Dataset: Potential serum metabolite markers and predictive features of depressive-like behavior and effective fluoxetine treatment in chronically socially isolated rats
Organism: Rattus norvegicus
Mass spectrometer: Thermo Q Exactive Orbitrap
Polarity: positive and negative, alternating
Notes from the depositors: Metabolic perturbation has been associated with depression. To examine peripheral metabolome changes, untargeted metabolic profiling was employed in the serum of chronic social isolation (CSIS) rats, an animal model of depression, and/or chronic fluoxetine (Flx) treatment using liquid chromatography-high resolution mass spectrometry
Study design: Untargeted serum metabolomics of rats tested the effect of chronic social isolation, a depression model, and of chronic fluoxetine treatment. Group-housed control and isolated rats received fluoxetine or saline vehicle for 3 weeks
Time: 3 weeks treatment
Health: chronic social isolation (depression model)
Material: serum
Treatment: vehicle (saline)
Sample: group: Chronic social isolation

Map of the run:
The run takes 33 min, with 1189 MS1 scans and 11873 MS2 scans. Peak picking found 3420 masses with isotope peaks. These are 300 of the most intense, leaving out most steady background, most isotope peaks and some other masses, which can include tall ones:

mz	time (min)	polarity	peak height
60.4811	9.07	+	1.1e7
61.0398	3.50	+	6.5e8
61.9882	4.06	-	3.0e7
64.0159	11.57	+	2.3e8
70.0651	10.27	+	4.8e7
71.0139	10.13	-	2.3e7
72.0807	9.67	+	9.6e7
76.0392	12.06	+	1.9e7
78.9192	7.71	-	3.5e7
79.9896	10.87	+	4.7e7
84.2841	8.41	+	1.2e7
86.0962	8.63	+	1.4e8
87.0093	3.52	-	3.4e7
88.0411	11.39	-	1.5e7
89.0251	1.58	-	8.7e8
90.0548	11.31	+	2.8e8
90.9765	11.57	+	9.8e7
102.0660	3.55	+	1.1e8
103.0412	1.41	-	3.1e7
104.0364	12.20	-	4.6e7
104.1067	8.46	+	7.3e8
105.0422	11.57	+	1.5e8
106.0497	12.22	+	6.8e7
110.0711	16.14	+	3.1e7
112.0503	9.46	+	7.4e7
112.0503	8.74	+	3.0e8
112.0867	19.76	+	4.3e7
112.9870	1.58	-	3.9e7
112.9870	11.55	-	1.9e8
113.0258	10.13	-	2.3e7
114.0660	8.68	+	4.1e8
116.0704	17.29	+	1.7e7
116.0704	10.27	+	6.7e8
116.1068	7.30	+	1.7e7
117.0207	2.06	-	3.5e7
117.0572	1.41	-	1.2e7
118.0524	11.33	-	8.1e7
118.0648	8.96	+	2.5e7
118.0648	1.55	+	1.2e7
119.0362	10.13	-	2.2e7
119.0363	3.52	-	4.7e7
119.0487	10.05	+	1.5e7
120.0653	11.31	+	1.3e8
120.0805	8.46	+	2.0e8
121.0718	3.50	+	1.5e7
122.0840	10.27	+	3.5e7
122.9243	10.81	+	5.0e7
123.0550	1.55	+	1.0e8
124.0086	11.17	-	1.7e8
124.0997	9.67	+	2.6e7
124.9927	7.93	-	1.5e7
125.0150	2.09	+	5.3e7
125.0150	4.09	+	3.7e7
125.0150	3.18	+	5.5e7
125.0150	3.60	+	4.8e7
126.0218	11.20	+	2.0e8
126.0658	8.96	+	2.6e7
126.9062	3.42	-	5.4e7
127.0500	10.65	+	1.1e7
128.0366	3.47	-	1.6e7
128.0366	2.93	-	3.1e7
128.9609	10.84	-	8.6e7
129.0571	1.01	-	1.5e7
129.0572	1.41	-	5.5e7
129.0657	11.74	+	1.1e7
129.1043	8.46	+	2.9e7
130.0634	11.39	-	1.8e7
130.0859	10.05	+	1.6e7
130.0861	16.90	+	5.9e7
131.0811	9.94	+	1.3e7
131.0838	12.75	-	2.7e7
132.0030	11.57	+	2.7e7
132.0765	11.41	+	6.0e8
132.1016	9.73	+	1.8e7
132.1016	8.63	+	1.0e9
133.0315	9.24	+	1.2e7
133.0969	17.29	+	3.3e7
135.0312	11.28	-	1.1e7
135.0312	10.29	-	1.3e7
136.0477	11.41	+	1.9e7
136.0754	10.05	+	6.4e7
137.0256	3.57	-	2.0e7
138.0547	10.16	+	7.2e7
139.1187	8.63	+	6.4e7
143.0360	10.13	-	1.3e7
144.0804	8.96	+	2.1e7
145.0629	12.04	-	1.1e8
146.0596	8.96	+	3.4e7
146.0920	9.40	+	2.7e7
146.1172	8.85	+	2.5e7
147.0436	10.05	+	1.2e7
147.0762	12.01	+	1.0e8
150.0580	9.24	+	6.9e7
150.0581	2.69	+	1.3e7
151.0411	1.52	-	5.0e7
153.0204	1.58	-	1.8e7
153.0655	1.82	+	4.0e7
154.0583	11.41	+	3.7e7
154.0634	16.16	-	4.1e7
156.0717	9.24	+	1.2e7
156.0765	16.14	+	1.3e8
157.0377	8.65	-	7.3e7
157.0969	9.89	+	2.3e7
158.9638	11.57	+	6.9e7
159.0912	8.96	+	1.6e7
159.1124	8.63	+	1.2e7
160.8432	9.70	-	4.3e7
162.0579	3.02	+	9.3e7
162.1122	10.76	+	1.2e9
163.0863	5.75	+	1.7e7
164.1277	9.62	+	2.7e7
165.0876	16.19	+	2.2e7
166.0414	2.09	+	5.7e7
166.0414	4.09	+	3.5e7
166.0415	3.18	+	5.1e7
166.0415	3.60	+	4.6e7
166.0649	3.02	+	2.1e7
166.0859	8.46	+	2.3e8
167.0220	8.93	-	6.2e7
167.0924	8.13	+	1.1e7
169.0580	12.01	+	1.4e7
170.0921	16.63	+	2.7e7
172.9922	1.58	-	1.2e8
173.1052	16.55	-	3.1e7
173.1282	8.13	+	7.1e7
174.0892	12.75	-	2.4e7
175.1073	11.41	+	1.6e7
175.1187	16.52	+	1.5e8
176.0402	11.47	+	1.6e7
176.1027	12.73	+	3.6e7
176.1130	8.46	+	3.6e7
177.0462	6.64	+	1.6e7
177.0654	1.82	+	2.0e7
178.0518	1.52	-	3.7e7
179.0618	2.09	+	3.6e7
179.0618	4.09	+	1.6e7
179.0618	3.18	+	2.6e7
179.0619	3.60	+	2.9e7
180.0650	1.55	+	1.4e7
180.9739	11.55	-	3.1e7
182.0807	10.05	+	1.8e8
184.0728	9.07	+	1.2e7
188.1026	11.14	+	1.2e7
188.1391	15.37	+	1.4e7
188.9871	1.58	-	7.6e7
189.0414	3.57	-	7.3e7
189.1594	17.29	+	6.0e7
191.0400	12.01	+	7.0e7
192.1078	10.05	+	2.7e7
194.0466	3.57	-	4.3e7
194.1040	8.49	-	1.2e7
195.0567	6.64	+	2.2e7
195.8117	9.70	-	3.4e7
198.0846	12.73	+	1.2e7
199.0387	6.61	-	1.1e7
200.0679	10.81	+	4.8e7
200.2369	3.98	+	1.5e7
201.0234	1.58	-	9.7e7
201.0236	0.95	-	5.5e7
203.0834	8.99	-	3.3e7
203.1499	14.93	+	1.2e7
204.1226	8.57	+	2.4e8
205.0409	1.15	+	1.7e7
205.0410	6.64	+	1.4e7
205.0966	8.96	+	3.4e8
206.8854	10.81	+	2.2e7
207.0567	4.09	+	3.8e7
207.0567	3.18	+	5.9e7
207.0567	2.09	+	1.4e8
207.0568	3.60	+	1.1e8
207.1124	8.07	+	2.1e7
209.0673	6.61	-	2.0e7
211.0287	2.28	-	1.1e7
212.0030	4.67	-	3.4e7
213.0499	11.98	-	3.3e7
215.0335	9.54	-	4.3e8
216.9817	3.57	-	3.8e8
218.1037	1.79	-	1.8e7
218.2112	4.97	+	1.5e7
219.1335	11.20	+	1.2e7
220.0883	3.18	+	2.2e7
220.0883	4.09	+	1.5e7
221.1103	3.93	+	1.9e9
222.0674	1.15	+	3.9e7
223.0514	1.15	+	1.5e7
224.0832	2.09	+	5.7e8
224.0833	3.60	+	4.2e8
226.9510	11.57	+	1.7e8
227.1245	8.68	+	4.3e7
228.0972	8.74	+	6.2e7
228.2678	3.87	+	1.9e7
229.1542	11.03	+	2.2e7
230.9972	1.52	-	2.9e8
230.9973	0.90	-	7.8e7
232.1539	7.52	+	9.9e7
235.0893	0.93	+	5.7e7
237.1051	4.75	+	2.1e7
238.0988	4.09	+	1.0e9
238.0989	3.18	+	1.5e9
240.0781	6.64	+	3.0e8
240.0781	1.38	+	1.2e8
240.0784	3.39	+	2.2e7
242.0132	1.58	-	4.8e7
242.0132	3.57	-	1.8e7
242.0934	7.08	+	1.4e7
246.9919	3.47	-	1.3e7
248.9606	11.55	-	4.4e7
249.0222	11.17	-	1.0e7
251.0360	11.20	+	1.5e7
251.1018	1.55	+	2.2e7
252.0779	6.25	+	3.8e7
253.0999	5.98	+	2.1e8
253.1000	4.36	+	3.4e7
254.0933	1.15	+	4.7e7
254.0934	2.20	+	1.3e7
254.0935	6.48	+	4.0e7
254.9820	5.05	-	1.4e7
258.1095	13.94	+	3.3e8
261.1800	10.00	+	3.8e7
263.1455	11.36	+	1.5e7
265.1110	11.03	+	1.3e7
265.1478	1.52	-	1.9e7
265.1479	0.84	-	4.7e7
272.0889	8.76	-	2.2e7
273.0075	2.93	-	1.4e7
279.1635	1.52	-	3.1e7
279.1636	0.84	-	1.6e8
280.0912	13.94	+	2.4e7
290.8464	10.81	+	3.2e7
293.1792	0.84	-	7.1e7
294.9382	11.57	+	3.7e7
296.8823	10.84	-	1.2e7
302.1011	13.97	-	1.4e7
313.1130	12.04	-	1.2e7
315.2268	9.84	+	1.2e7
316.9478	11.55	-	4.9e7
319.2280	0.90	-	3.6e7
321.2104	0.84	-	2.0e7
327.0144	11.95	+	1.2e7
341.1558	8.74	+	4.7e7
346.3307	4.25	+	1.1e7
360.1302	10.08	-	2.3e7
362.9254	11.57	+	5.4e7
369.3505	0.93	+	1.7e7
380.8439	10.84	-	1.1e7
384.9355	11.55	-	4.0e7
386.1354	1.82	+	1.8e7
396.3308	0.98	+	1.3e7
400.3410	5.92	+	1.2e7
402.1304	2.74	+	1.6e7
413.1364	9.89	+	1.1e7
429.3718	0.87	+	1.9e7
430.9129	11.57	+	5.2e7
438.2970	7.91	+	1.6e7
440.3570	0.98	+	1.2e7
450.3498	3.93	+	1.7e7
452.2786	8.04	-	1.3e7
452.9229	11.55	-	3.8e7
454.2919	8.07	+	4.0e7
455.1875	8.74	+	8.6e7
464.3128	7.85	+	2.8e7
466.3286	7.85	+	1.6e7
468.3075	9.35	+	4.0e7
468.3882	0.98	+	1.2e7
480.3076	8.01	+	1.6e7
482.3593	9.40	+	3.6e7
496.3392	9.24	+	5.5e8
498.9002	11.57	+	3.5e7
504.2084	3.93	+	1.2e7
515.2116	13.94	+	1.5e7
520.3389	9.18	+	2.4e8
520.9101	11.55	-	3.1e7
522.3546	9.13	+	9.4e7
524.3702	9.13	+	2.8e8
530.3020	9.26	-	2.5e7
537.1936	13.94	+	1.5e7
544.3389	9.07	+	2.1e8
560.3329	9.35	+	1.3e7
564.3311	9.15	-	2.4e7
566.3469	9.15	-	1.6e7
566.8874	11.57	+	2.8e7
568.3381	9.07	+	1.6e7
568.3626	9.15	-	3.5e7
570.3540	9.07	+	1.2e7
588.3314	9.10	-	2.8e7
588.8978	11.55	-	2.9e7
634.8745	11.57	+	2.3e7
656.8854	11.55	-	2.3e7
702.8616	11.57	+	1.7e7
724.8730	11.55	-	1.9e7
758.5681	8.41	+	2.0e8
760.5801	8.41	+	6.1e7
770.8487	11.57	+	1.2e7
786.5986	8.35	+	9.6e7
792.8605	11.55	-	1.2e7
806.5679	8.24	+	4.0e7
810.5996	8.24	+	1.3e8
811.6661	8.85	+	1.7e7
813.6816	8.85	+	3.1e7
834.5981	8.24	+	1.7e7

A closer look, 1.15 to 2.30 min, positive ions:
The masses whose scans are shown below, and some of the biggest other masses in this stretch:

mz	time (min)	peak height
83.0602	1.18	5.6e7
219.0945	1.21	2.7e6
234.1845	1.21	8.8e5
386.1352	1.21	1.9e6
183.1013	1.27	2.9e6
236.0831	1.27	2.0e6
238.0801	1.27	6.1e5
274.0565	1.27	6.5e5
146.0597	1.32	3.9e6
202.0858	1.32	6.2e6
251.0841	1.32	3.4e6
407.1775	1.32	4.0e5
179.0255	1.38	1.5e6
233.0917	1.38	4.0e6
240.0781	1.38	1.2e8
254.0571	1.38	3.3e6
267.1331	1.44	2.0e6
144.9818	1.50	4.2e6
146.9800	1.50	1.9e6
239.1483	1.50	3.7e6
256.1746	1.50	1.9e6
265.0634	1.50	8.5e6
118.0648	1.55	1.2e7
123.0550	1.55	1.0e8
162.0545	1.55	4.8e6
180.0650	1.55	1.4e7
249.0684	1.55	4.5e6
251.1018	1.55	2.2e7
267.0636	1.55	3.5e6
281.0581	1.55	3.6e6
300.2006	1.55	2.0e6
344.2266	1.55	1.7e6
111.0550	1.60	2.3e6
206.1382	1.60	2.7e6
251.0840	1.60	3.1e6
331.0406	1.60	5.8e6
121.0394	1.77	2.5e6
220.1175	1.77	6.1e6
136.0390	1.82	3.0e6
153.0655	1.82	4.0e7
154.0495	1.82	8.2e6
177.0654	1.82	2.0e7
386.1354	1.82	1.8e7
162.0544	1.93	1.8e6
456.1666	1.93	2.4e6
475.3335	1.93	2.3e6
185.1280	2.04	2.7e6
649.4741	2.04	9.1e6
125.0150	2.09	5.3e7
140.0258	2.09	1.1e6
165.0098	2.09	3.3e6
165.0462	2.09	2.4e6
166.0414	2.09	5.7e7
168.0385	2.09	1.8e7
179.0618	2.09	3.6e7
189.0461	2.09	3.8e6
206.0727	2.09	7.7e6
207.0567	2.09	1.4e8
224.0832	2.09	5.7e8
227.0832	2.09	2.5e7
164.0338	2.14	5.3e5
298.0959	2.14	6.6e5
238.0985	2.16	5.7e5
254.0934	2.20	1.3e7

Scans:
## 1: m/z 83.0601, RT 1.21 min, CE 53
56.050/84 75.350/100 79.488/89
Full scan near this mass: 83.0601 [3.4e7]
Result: Ion formula C4H7N2+; adduct and structure open. This scan alone may not settle the call. Much of the strong signal is not assigned to this ion.

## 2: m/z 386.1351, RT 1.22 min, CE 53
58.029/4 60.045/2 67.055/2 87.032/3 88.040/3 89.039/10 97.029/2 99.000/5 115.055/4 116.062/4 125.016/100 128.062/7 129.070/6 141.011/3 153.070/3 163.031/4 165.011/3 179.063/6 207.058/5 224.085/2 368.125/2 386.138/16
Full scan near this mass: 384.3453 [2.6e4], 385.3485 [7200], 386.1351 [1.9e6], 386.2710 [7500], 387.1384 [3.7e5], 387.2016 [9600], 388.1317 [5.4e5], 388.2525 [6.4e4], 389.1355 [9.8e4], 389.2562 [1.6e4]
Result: Tentative formulas, best first: C17H25NO7P+, score 0.61; C18H25ClNO6+, score 0.11. The first would be C17H24NO7P as [M+H]+. Assuming C17H25NO7P+: fragment formulas: 129.070 C10H9+, 89.039 C7H5+.

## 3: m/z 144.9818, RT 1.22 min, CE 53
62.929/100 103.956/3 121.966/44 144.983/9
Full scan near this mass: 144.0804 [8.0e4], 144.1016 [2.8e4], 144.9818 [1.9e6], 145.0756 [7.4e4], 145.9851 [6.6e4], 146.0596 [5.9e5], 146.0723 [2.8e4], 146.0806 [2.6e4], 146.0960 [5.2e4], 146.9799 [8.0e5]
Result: Likely inorganic or metal-containing ion. Estimated probability 0.80.

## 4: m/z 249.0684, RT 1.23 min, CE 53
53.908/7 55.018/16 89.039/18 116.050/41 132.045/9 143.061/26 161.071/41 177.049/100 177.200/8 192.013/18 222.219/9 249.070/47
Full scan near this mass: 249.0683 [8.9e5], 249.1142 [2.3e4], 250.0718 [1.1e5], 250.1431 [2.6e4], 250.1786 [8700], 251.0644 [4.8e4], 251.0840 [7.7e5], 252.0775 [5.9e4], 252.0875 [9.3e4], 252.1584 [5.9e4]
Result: Tentatively N#Cc1cc2c(nc1SCCC(=O)O)CCC2 (C12H12N2O2S, [M+H]+). Estimated probability 0.52.
Assigned peaks:
  249.070 precursor
  192.013 C9H6NO2S+ (loss of C3H7N)
  177.049 C9H9N2S+ (loss of C3H4O2)
  161.071 C9H9N2O+ (loss of C3H4OS)
  143.061 C9H7N2+
  132.045 C8H6NO+
  116.050 C8H6N+
  89.039 C7H5+
  55.018 C3H3O+
Ranked candidates for C12H12N2O2S [M+H]+:
  N#Cc1cc2c(nc1SCCC(=O)O)CCC2 0.52
  something else 0.48

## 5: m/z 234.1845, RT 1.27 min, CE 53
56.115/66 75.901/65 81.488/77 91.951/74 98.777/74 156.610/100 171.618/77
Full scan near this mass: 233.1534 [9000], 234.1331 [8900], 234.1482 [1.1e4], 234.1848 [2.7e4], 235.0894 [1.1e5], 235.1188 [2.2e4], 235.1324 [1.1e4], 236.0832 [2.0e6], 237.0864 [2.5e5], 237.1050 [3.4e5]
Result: Tentative composition C15H24NO+. This scan alone may not settle the call. Much of the strong signal is not assigned to this ion.

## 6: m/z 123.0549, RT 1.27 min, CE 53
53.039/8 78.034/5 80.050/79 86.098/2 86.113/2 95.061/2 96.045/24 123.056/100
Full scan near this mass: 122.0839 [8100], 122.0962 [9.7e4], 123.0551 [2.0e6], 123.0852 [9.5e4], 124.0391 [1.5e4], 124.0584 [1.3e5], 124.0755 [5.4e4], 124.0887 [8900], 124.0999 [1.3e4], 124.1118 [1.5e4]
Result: Likely Nicotinamide, NC(=O)c1cccnc1 (C6H6N2O, [M+H]+). Estimated probability 0.88. Likely class: Pyridines and derivatives.
Assigned peaks:
  123.056 precursor
  96.045 C5H6NO+ (loss of HCN)
  80.050 C5H6N+ (loss of HNCO)
  78.034 C5H4N+ (loss of CH3NO)
  53.039 C4H5+ (loss of C2H2N2O)
Ranked candidates for C6H6N2O [M+H]+:
  Nicotinamide, NC(=O)c1cccnc1 0.88
  something else 0.12

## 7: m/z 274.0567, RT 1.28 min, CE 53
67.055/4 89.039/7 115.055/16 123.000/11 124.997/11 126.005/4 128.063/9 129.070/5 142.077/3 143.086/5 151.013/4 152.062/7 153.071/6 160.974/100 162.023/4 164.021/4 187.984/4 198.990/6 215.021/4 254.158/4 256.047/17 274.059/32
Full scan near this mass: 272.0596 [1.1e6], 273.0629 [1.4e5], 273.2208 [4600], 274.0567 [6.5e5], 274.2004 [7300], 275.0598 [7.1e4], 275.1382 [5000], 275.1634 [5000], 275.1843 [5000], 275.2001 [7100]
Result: Tentative composition C13H16Cl2NO+. What was isolated is the M+2 isotope of that ion.

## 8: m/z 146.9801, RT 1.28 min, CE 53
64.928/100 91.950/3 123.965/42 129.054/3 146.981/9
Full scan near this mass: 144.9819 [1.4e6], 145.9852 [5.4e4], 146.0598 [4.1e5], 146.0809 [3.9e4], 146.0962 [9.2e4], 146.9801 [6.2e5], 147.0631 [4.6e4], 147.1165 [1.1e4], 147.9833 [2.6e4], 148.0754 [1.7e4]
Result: Likely inorganic or metal-containing ion. Estimated probability 0.65.

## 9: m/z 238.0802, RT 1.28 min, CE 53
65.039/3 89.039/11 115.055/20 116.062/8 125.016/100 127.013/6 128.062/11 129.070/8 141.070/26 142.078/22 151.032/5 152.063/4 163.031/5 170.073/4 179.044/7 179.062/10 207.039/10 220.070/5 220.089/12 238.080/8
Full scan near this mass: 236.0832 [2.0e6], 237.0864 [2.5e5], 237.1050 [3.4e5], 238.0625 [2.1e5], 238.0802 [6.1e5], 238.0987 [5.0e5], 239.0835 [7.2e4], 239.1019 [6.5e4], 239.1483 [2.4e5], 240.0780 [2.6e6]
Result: Ion formula C13H15ClNO+; adduct and structure open. What was isolated is the M+2 isotope of that ion. Estimated probability 0.97. The spectrum may be mixed.

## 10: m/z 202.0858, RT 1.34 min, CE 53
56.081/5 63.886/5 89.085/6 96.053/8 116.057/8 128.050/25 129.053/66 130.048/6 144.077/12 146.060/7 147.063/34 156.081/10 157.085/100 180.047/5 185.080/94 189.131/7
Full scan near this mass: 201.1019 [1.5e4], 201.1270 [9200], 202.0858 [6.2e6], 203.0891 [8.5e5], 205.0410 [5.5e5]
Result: Tentative composition C12H12NO2+. Much of the strong signal is not assigned to this ion.

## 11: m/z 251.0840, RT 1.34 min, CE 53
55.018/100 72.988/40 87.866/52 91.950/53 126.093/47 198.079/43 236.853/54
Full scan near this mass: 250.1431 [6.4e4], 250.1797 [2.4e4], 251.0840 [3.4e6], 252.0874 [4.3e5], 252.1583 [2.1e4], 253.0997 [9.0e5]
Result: Tentative composition C12H15N2O2S+. This scan alone may not settle the call. Much of the strong signal is not assigned to this ion.

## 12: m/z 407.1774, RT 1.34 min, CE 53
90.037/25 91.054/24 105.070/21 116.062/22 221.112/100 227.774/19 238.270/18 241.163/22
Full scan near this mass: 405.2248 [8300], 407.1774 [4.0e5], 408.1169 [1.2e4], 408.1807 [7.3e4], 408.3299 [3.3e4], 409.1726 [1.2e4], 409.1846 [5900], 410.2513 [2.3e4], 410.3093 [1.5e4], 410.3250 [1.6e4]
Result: Tentative formulas, best first: C24H27N2O2S+, score 0.41.

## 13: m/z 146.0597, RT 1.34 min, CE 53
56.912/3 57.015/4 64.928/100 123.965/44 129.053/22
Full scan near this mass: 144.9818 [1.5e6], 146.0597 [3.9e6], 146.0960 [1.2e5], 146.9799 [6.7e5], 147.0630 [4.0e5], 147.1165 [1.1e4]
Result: Tentative composition C9H8NO+. This scan alone may not settle the call. Much of the strong signal is not assigned to this ion.

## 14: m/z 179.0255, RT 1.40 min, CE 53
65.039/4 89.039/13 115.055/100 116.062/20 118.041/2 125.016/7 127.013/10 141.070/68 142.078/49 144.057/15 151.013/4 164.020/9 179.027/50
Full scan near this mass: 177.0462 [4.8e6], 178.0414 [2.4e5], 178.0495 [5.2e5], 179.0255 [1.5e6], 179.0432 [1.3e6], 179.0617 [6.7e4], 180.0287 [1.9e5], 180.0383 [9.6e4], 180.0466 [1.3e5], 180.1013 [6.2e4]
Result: Tentative composition C10H8ClO+. The call may need more than this one scan. Estimated probability 0.84. The spectrum may be mixed.
Assigned peaks:
  179.027 precursor
  144.057 C10H8O+•
  125.016 C7H6Cl+ (loss of C3H2O)
  116.062 C9H8+•
  115.055 C9H7+ (loss of CHClO)
  89.039 C7H5+ (loss of C3H3ClO)
  65.039 C5H5+

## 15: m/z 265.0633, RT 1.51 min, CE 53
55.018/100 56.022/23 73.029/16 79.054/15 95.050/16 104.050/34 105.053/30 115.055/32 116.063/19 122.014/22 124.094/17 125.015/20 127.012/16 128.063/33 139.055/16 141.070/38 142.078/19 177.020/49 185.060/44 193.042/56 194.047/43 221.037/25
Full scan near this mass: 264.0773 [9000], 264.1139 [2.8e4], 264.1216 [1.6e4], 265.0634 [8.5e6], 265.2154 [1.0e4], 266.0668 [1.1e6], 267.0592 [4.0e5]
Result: Likely formula C12H12N2O3S ([M+H]+, ion C12H13N2O3S+). This scan alone may not settle the call. Estimated probability 0.87.
Assigned peaks:
  185.060 C12H9O2+ (loss of H4N2OS)
  142.078 C11H10+•
  141.070 C11H9+
  139.055 C11H7+
  128.063 C10H8+•
  116.063 C9H8+•
  115.055 C9H7+
  104.050 C7H6N+
  95.050 C6H7O+
  79.054 C6H7+
  73.029 C3H5O2+
  55.018 C3H3O+

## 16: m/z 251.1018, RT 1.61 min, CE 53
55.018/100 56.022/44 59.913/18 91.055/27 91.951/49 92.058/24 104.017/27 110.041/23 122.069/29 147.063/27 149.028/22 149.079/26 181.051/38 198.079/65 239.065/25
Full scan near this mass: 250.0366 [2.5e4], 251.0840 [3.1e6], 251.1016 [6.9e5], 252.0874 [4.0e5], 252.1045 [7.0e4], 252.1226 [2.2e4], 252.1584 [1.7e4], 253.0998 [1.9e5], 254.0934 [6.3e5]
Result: Tentatively 2-acetamido-4-(2-aminophenyl)-4-oxobutanoic acid, CC(=O)NC(CC(=O)c1ccccc1N)C(=O)O (C12H14N2O4, [M+H]+). Estimated probability 0.65. Likely class: Organooxygen compounds. This scan alone may not settle the call. The spectrum may be mixed.
Assigned peaks:
  198.079 C12H10N2O+•
  181.051 C9H9O4+ (loss of C3H6N2)
  91.055 C7H7+
  55.018 C3H3O+
Ranked candidates for C12H14N2O4 [M+H]+:
  2-acetamido-4-(2-aminophenyl)-4-oxobutanoic acid, CC(=O)NC(CC(=O)c1ccccc1N)C(=O)O 0.65
  something else 0.35

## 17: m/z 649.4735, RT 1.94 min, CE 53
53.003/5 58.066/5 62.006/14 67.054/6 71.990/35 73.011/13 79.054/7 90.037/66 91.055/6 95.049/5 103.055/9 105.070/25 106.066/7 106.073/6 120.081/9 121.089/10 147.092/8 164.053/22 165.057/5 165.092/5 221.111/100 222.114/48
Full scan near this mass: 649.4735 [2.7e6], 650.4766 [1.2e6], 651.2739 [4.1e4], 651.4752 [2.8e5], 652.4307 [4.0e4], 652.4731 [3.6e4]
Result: Not annotated.

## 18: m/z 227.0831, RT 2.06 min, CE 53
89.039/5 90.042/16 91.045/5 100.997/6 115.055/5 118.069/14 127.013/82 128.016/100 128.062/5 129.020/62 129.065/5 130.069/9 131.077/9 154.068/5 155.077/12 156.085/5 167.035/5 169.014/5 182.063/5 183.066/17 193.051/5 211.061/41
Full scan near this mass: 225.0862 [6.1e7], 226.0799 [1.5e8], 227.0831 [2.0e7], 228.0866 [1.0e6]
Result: Probably not a sample metabolite as such: iron adduct ion, FeC9H19N2O+. This scan alone may not settle the call. Estimated probability 0.82.

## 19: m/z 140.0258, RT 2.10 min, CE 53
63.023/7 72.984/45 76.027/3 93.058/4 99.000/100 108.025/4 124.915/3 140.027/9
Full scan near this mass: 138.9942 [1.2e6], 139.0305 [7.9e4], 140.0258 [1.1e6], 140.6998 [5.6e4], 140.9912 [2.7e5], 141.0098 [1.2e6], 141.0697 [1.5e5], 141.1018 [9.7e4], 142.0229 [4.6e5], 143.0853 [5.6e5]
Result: Tentative composition C7H7ClN+. Estimated probability 0.64.
Assigned peaks:
  140.027 precursor
  99.000 C5H4Cl+ (loss of C2H3N)
  72.984 C3H2Cl+ (loss of C4H5N)
  63.023 C5H3+ (loss of C2H4ClN)

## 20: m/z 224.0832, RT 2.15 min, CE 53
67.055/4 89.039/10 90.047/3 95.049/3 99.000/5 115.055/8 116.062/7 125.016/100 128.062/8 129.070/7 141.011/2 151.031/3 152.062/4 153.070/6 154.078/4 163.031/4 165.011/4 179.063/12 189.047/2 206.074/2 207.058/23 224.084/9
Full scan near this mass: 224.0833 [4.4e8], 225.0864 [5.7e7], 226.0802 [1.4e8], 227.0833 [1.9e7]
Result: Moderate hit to Norketamine, NC1(c2ccccc2Cl)CCCCC1=O; C12H14ClNO as [M+H]+. The formula is firmer than the structure. Belongs to Benzenoids > Benzene and substituted derivatives.
Assigned peaks:
  224.084 precursor
  207.058 C12H12ClO+ (loss of NH3)
  206.074 C12H13ClN+ (loss of H2O)
  189.047 C12H10Cl+ (loss of H2O + NH3)
  179.063 C11H12Cl+ (loss of CH3NO)
  165.011 C9H6ClO+ (loss of C3H9N)
  163.031 C10H8Cl+ (loss of C2H7NO)
  151.031 C9H8Cl+ (loss of C3H7NO)
  141.011 C7H6ClO+ (loss of C5H9N)
  129.070 C10H9+ (loss of C2H6ClNO)
  125.016 C7H6Cl+ (loss of C5H9NO)
  115.055 C9H7+
  95.049 C6H7O+
  67.055 C5H7+

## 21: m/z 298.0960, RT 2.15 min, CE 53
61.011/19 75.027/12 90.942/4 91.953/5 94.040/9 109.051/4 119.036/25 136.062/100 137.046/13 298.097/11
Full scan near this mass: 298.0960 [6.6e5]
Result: [M+H]+, C11H15N5O3S, CSCC1OC(n2cnc3c(N)ncnc32)C(O)C1O, 5'-methylthioadenosine [level 2]. Compound class: Nucleosides, nucleotides, and analogues / 5-deoxyribonucleosides.
Assigned peaks:
  298.097 precursor
  137.046 C5H5N4O+
  136.062 C5H6N5+ protonated adenine
  119.036 C5H3N4+
  94.040 C4H4N3+
  75.027 C3H7S+
  61.011 C2H5S+

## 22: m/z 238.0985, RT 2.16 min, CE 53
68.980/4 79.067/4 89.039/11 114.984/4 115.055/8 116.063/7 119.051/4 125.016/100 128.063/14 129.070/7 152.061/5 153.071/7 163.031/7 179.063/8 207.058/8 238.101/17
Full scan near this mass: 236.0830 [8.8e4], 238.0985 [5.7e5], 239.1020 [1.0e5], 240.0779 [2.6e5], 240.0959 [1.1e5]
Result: Ion formula C13H17ClNO+; adduct and structure open. Estimated probability 1.00. Likely class: Benzene and substituted derivatives.
Assigned peaks:
  238.101 precursor
  207.058 C12H12ClO+ (loss of CH5N)
  179.063 C11H12Cl+ (loss of C2H5NO)
  163.031 C10H8Cl+ (loss of C3H9NO)
  129.070 C10H9+
  128.063 C10H8+•
  125.016 C7H6Cl+
  115.055 C9H7+
  89.039 C7H5+

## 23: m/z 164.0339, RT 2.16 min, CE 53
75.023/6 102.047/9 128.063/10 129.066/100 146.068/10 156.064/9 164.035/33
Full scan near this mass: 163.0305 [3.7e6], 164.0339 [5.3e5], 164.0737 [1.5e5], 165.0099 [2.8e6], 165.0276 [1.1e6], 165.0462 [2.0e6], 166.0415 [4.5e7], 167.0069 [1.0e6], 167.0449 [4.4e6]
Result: Ion formula C10H8Cl+; adduct and structure open. What was isolated is the M+1 isotope of that ion.

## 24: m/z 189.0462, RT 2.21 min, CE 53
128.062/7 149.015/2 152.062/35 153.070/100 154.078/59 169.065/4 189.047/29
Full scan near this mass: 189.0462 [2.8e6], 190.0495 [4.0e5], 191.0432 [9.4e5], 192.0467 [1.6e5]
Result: Ion formula C12H10Cl+; adduct and structure open. Estimated probability 0.99.
Assigned peaks:
  189.047 precursor
  154.078 C12H10+•
  153.070 C12H9+ (loss of HCl)

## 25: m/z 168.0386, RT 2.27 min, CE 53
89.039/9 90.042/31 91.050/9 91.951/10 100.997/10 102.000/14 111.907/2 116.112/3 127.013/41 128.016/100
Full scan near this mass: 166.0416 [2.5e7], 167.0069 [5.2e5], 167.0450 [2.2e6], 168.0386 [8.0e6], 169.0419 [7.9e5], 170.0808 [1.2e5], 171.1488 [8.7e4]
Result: Ion formula C9H9ClN+; adduct and structure open. What was isolated is the M+2 isotope of that ion.

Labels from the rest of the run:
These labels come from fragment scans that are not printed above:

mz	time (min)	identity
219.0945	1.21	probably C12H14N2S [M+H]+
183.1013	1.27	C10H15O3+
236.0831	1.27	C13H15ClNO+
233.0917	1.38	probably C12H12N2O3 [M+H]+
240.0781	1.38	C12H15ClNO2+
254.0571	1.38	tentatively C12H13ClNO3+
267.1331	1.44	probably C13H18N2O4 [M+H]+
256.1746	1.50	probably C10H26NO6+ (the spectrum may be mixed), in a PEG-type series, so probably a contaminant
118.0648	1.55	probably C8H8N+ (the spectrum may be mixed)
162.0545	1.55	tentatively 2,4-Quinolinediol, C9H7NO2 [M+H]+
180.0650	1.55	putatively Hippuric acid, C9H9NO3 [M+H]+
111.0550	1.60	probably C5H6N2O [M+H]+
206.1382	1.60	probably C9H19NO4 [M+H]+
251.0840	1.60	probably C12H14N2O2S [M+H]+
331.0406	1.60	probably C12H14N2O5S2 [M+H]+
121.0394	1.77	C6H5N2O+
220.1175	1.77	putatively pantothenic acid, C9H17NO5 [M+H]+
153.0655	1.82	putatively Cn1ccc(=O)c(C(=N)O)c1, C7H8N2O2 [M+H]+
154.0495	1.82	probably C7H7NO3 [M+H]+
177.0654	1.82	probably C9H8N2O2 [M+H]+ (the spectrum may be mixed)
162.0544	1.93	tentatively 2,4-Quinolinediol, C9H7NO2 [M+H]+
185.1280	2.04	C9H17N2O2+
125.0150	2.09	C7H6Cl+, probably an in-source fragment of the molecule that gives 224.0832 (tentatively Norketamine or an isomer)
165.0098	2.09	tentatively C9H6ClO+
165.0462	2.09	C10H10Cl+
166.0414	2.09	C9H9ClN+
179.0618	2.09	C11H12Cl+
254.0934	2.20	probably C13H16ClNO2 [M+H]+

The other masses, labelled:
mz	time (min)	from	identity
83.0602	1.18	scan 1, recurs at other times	probably C4H7N2+ (the spectrum may be mixed) (perhaps background, or a peak's tail)
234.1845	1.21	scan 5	tentatively C15H24NO+ (the spectrum may be mixed)
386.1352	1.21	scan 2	unknown
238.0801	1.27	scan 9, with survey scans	probably an isotope peak of 236.0831
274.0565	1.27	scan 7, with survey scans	probably an isotope peak of 272.0596
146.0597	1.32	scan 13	tentatively C9H8NO+ (the spectrum may be mixed)
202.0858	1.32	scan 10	tentatively C12H12NO2+ (the spectrum may be mixed)
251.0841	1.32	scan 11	tentatively C12H15N2O2S+ (the spectrum may be mixed)
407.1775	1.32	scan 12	unknown
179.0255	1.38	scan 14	tentatively C10H8ClO+ (the spectrum may be mixed)
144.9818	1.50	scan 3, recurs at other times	probably an inorganic or metal-containing ion (perhaps background, or a peak's tail)
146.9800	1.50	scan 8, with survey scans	probably an isotope peak of 144.9818
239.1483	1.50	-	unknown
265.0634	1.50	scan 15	probably C12H12N2O3S [M+H]+
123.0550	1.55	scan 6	likely Nicotinamide, C6H6N2O [M+H]+
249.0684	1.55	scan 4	tentatively N#Cc1cc2c(nc1SCCC(=O)O)CCC2, C12H12N2O2S [M+H]+
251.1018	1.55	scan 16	tentatively 2-acetamido-4-(2-aminophenyl)-4-oxobutanoic acid, C12H14N2O4 [M+H]+ (the spectrum may be mixed)
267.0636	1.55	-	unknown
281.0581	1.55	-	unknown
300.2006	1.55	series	likely an ethoxylated polymer, in a series 44.026 Da apart in neutral mass
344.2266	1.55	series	likely an ethoxylated polymer, in a series 44.026 Da apart in neutral mass
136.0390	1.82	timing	probably [M+H-NH3]+ of the molecule that gives 153.0655 (putatively Cn1ccc(=O)c(C(=N)O)c1)
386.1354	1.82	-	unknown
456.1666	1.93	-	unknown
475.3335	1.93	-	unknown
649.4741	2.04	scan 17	unknown
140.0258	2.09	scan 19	tentatively C7H7ClN+
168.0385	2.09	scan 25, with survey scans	probably an isotope peak of 166.0414
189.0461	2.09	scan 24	C12H10Cl+
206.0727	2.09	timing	probably [M+H-H2O]+ of the molecule that gives 224.0832 (tentatively Norketamine or an isomer)
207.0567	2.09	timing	probably [M+H-NH3]+ of the molecule that gives 224.0832 (tentatively Norketamine or an isomer)
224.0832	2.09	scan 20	tentatively Norketamine or an isomer, C12H14ClNO [M+H]+
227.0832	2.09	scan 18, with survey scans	probably an isotope peak of 224.0832
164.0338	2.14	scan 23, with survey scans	probably an isotope peak of 163.0305
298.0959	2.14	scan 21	putatively 5'-methylthioadenosine, C11H15N5O3S [M+H]+
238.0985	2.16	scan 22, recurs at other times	C13H17ClNO+ (perhaps background, or a peak's tail)

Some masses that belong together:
- At 1.82 min, 2 masses probably come from one molecule, putatively Cn1ccc(=O)c(C(=N)O)c1 (C7H8N2O2): 153.0655 [M+H]+ and 136.0390 [M+H-NH3]+.
- At 2.09 min, 4 masses probably come from one molecule, tentatively Norketamine or an isomer (C12H14ClNO): 224.0832 [M+H]+, 206.0727 [M+H-H2O]+, 207.0567 [M+H-NH3]+ and 125.0150 fragment.